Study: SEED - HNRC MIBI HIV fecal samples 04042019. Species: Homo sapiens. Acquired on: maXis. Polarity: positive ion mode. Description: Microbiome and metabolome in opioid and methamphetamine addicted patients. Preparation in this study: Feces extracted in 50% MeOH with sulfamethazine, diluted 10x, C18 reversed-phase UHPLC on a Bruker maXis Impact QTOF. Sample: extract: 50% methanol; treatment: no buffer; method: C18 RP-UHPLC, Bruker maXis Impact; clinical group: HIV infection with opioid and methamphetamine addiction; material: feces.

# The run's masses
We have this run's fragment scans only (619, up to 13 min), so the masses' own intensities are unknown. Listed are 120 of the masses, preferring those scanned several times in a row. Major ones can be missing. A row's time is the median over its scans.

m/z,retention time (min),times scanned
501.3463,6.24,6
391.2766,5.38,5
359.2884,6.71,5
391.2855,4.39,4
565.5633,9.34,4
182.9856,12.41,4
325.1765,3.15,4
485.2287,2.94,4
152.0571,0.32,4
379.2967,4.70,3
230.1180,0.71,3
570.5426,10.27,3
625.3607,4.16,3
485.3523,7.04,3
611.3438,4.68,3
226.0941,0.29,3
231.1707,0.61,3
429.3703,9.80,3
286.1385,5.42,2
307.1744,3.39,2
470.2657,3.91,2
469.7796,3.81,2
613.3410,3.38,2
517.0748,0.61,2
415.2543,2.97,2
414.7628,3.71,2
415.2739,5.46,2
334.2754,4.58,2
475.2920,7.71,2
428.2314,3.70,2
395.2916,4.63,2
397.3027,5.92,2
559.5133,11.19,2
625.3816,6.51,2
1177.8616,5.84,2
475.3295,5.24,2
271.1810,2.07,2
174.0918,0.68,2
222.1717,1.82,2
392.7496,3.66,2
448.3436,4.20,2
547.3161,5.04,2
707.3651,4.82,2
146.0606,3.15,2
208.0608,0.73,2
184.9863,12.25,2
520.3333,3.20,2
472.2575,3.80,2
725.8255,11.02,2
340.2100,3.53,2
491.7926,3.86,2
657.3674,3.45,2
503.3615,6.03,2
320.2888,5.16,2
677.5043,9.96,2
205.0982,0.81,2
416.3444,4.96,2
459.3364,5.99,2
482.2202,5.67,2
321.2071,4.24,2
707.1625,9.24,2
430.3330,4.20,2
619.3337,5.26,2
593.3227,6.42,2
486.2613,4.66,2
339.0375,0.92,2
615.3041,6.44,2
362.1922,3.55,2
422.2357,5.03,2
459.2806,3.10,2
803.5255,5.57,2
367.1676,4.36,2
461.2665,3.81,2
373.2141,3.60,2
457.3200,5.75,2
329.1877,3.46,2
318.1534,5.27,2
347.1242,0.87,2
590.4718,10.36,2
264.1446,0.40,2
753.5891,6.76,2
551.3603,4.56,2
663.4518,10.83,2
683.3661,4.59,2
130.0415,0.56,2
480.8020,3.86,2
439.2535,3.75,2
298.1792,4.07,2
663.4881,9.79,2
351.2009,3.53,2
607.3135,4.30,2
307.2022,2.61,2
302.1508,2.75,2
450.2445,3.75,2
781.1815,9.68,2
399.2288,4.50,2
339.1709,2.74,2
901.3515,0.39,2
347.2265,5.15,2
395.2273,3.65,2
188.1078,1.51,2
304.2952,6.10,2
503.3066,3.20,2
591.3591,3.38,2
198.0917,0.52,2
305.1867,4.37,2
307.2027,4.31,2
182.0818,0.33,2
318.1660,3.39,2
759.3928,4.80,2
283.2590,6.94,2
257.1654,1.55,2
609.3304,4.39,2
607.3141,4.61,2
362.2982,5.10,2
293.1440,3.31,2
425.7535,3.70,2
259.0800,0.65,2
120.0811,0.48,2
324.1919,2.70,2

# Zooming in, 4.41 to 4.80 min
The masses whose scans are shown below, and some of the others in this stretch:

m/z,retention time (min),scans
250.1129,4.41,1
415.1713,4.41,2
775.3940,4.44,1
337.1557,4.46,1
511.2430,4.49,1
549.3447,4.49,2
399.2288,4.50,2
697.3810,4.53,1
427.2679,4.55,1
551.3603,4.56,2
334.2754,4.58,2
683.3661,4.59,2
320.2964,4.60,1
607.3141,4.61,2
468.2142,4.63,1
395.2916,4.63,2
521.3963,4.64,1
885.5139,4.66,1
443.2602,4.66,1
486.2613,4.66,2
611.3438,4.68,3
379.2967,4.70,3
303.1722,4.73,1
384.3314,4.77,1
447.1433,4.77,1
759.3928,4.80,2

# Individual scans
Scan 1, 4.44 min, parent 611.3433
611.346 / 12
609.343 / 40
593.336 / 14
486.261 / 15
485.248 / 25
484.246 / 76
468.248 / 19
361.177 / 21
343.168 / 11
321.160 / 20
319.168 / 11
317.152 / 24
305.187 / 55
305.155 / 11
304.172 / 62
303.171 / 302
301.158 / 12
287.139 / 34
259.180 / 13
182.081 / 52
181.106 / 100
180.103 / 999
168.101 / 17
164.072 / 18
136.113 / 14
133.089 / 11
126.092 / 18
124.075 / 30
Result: C33H47N4O7+; most likely C33H46N4O7 as [M+H]+. No structure assigned. (p = 0.84).
Annotated peaks:
484.246 C26H34N3O6+
305.187 C17H25N2O3+
303.171 C17H23N2O3+
182.081 C9H12NO3+
180.103 C10H14NO2+

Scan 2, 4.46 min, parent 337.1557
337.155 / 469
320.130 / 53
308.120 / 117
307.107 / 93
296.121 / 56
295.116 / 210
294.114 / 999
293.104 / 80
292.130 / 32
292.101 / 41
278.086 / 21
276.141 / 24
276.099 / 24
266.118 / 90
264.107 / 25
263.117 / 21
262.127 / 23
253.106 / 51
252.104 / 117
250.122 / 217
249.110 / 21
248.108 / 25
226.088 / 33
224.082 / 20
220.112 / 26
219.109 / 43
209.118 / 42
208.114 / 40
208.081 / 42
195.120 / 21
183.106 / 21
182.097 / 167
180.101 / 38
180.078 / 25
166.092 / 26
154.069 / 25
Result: C20H21N2O3+; most likely C20H20N2O3 as [M+H]+. No structure assigned. (p = 0.83).
Annotated peaks:
337.155 C20H21N2O3+ precursor
320.130 C20H18NO3+ loss of NH3
294.114 C18H16NO3+ loss of C2H5N
266.118 C17H16NO2+ loss of C3H5NO
252.104 C16H14NO2+ loss of C4H7NO
250.122 C17H16NO+ loss of C3H5NO2
209.118 C12H17O3+
208.114 C15H14N+
182.097 C13H12N+

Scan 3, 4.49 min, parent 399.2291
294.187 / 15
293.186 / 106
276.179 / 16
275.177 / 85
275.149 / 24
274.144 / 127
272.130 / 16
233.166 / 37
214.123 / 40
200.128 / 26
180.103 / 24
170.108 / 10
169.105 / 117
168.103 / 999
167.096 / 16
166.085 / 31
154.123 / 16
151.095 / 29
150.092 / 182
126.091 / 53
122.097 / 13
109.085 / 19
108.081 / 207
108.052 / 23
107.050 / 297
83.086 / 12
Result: C23H31N2O4+; most likely C23H30N2O4 as [M+H]+. No structure assigned. (p = 0.85).
Annotated peaks:
293.186 C16H25N2O3+
275.177 C16H23N2O2+
274.144 C16H20NO3+
214.123 C14H16NO+
168.103 C9H14NO2+
150.092 C9H12NO+
126.091 C7H12NO+
108.081 C7H10N+
107.050 C7H7O+

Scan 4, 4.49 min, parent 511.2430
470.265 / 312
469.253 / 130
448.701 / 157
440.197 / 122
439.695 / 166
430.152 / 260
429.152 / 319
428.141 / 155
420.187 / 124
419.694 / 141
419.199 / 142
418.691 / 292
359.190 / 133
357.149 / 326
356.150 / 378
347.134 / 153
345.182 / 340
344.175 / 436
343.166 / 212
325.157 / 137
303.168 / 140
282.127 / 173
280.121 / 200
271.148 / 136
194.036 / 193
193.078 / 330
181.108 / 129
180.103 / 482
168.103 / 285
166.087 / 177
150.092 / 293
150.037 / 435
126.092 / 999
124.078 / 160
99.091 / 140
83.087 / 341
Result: Fragments with one fitting formula: 166.087 C9H12NO2+, 150.092 C9H12NO+. No confident formula. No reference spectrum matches.

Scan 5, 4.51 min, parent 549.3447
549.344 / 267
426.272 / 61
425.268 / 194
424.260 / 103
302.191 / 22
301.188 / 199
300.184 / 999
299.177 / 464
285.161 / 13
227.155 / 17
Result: C32H45N4O4+; most likely C32H44N4O4 as [M+H]+. No structure assigned. (p = 0.88). Likely class: Tetrapyrroles and derivatives. This scan alone may not settle the call.
Annotated peaks:
549.344 C32H45N4O4+ precursor
424.260 C25H34N3O3+
300.184 C18H24N2O2+•
299.177 C18H23N2O2+

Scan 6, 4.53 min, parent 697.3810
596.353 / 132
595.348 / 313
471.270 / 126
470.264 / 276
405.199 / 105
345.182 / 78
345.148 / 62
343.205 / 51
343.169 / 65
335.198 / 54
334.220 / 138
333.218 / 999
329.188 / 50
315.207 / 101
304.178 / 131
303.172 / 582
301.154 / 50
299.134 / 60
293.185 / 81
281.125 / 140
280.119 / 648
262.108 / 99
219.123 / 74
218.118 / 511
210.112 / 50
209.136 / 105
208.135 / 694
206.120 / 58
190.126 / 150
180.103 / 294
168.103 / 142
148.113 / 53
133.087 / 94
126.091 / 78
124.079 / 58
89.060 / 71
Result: Fragments with one fitting formula: 148.113 C10H14N+, 133.087 C6H13O3+, 89.060 C4H9O2+. No confident formula. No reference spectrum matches.

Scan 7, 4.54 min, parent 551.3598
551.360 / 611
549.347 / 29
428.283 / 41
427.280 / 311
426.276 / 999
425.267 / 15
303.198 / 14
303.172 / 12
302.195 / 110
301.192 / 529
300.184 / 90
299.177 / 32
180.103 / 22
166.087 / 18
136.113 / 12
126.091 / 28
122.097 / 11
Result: Tentative composition C32H47N4O4+. (p = 0.50).
Annotated peaks:
551.360 C32H47N4O4+ precursor
426.276 C25H36N3O3+
301.192 C18H25N2O2+

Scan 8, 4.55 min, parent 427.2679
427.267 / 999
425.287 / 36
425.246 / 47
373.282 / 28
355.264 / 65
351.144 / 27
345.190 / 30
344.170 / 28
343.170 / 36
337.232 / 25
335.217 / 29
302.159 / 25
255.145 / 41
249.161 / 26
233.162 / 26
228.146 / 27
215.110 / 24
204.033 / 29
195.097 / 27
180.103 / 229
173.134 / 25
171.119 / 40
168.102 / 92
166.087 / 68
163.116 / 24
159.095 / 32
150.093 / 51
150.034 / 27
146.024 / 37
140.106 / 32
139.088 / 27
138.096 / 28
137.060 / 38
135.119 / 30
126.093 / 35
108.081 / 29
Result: Fragments with one fitting formula: 173.134 C13H17+, 126.093 C7H12NO+, 108.081 C7H10N+. No confident formula. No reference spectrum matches.

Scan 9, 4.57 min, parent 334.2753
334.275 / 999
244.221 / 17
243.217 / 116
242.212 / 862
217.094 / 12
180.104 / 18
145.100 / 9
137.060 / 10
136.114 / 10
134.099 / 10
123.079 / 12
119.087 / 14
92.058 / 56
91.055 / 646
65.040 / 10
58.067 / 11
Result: C21H36NO2+; most likely C21H36NO2 as [M]+. No structure assigned. (p = 0.94).
Annotated peaks:
334.275 C21H36NO2+ precursor
242.212 C14H28NO2+ loss of C7H8
91.055 C7H7+
Possible structures for C21H36NO2 [M]+ (probability):
C[N+](C)(CCCCCCCCCCCC(=O)O)Cc1ccccc1 (in silico), p=15%
benzyl-(2-decoxy-2-oxoethyl)-dimethylazanium, CCCCCCCCCCOC(=O)C[N+](C)(C)Cc1ccccc1, p=5%
none of these, p=80%

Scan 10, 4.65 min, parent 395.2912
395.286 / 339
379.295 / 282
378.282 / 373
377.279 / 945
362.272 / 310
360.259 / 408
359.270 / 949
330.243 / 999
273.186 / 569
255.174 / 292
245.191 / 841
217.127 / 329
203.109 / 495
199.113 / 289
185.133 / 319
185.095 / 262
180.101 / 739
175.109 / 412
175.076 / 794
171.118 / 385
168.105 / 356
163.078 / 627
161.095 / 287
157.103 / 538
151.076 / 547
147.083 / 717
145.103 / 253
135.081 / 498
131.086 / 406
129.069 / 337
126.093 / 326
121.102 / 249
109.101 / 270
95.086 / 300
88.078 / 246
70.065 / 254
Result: Tentative composition C22H39N2O4+. This scan alone may not settle the call. (p = 0.69).
Annotated peaks:
377.279 C22H37N2O3+ loss of H2O
359.270 C22H35N2O2+ loss of 2 H2O
330.243 C21H32NO2+
245.191 C17H25O+
199.113 C14H15O+
185.133 C14H17+
175.109 C7H15N2O3+
175.076 C11H11O2+
171.118 C13H15+
151.076 C9H11O2+
135.081 C9H11O+
131.086 C10H11+
126.093 C7H12NO+
121.102 C9H13+
109.101 C8H13+
95.086 C7H11+
70.065 C4H8N+

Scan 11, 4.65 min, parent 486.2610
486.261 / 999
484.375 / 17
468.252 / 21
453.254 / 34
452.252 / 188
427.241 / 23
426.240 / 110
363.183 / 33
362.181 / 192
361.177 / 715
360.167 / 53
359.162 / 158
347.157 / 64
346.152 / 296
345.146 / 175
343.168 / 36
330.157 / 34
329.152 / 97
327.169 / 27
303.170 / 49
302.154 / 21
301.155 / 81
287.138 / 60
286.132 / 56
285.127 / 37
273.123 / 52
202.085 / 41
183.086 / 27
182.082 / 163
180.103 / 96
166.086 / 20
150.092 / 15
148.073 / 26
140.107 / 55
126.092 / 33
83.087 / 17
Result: C26H36N3O6+; most likely C26H35N3O6 as [M+H]+. No structure assigned. (p = 0.75).
Annotated peaks:
486.261 C26H36N3O6+ precursor
426.240 C24H32N3O4+ loss of C2H4O2
361.177 C19H25N2O5+
359.162 C19H23N2O5+
346.152 C18H22N2O5+•
345.146 C18H21N2O5+
343.168 C19H23N2O4+
329.152 C18H21N2O4+
303.170 C17H23N2O3+
301.155 C17H21N2O3+
273.123 C15H17N2O3+
182.082 C9H12NO3+
180.103 C10H14NO2+
140.107 C8H14NO+
126.092 C7H12NO+

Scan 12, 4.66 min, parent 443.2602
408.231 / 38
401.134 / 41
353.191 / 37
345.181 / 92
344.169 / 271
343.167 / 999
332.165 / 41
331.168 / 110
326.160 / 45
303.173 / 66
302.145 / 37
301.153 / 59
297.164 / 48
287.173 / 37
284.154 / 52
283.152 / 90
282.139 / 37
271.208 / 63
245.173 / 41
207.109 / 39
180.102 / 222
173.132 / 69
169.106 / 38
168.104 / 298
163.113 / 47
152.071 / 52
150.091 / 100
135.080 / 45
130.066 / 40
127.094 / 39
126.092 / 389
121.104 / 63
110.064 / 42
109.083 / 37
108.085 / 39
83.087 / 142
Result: Fragments with one fitting formula: 173.132 C13H17+, 126.092 C7H12NO+. No confident formula. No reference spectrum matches.

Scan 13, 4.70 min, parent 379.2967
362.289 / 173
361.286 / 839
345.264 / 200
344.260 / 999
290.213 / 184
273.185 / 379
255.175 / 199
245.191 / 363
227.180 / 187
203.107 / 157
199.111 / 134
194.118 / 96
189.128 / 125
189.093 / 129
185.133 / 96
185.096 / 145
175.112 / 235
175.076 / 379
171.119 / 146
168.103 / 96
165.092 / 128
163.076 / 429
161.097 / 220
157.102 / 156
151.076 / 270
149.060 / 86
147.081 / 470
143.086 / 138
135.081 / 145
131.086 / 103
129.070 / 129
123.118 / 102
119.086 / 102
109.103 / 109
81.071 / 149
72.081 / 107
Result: Tentative composition C22H39N2O3+. (p = 0.54).
Annotated peaks:
361.286 C22H37N2O2+ loss of H2O
344.260 C22H34NO2+ loss of H2O + NH3
290.213 C18H28NO2+ loss of C4H11NO
245.191 C17H25O+
203.107 C13H15O2+
199.111 C14H15O+
194.118 C11H16NO2+
189.128 C13H17O+
189.093 C12H13O2+
185.133 C14H17+
185.096 C13H13O+
175.112 C12H15O+
175.076 C11H11O2+
168.103 C9H14NO2+
165.092 C10H13O2+
163.076 C10H11O2+
161.097 C11H13O+
157.102 C12H13+
151.076 C9H11O2+
149.060 C9H9O2+
147.081 C10H11O+
143.086 C11H11+
135.081 C9H11O+
131.086 C10H11+
129.070 C10H9+
123.118 C9H15+
119.086 C9H11+
81.071 C6H9+
72.081 C4H10N+

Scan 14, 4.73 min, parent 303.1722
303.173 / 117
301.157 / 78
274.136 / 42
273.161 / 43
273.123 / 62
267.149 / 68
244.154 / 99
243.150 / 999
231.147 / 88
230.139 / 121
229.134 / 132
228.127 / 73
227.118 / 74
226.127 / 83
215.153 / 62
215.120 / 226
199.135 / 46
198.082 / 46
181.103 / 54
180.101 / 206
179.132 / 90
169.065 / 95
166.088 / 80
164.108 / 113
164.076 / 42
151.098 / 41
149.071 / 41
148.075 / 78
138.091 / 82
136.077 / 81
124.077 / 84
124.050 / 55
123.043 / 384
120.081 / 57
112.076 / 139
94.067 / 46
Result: Tentative composition C17H23N2O3+. (p = 0.67).
Annotated peaks:
303.173 C17H23N2O3+ precursor
273.161 C16H21N2O2+ loss of CH2O
273.123 C15H17N2O3+ loss of C2H6
267.149 C17H19N2O+ loss of 2 H2O
243.150 C15H19N2O+ loss of C2H4O2
229.134 C14H17N2O+ loss of C3H6O2
227.118 C14H15N2O+ loss of C3H8O2
215.120 C13H15N2O+ loss of C4H8O2
169.065 C12H9O+
164.108 C10H14NO+
149.071 C8H9N2O+
138.091 C8H12NO+
136.077 C8H10NO+
120.081 C8H10N+
112.076 C6H10NO+

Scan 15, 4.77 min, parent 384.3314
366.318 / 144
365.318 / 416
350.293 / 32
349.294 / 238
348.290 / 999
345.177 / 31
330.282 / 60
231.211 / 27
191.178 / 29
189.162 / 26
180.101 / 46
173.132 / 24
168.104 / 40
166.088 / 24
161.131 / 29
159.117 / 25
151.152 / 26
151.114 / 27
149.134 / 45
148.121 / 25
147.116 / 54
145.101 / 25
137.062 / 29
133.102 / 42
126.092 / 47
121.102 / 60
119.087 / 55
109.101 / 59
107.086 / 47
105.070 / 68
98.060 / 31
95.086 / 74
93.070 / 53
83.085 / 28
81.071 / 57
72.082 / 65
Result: Fragments with one fitting formula: 121.102 C9H13+, 109.101 C8H13+, 105.070 C8H9+, 95.086 C7H11+, 93.070 C7H9+, 81.071 C6H9+, 72.082 C4H10N+. No confident formula. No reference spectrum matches.

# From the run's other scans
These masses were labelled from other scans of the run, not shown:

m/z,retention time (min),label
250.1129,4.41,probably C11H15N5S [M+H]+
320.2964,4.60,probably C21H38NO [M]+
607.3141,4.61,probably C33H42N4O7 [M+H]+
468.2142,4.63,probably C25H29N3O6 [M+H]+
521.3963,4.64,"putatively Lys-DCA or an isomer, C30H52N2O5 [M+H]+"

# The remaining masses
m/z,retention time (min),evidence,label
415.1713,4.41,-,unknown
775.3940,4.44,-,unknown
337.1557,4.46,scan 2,probably C20H20N2O3 [M+H]+
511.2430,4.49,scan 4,unknown
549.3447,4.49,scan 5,probably C32H44N4O4 [M+H]+
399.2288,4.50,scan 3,probably C23H30N2O4 [M+H]+
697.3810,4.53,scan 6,unknown
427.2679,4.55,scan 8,unknown
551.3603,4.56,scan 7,tentatively C32H47N4O4+
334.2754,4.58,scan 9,probably C21H36NO2 [M]+
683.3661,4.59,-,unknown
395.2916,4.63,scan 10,tentatively C22H39N2O4+
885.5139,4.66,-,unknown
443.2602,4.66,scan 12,unknown
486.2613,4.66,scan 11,probably C26H35N3O6 [M+H]+
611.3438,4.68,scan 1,probably C33H46N4O7 [M+H]+
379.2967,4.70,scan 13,tentatively C22H39N2O3+
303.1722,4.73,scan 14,tentatively C17H23N2O3+
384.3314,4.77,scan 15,unknown
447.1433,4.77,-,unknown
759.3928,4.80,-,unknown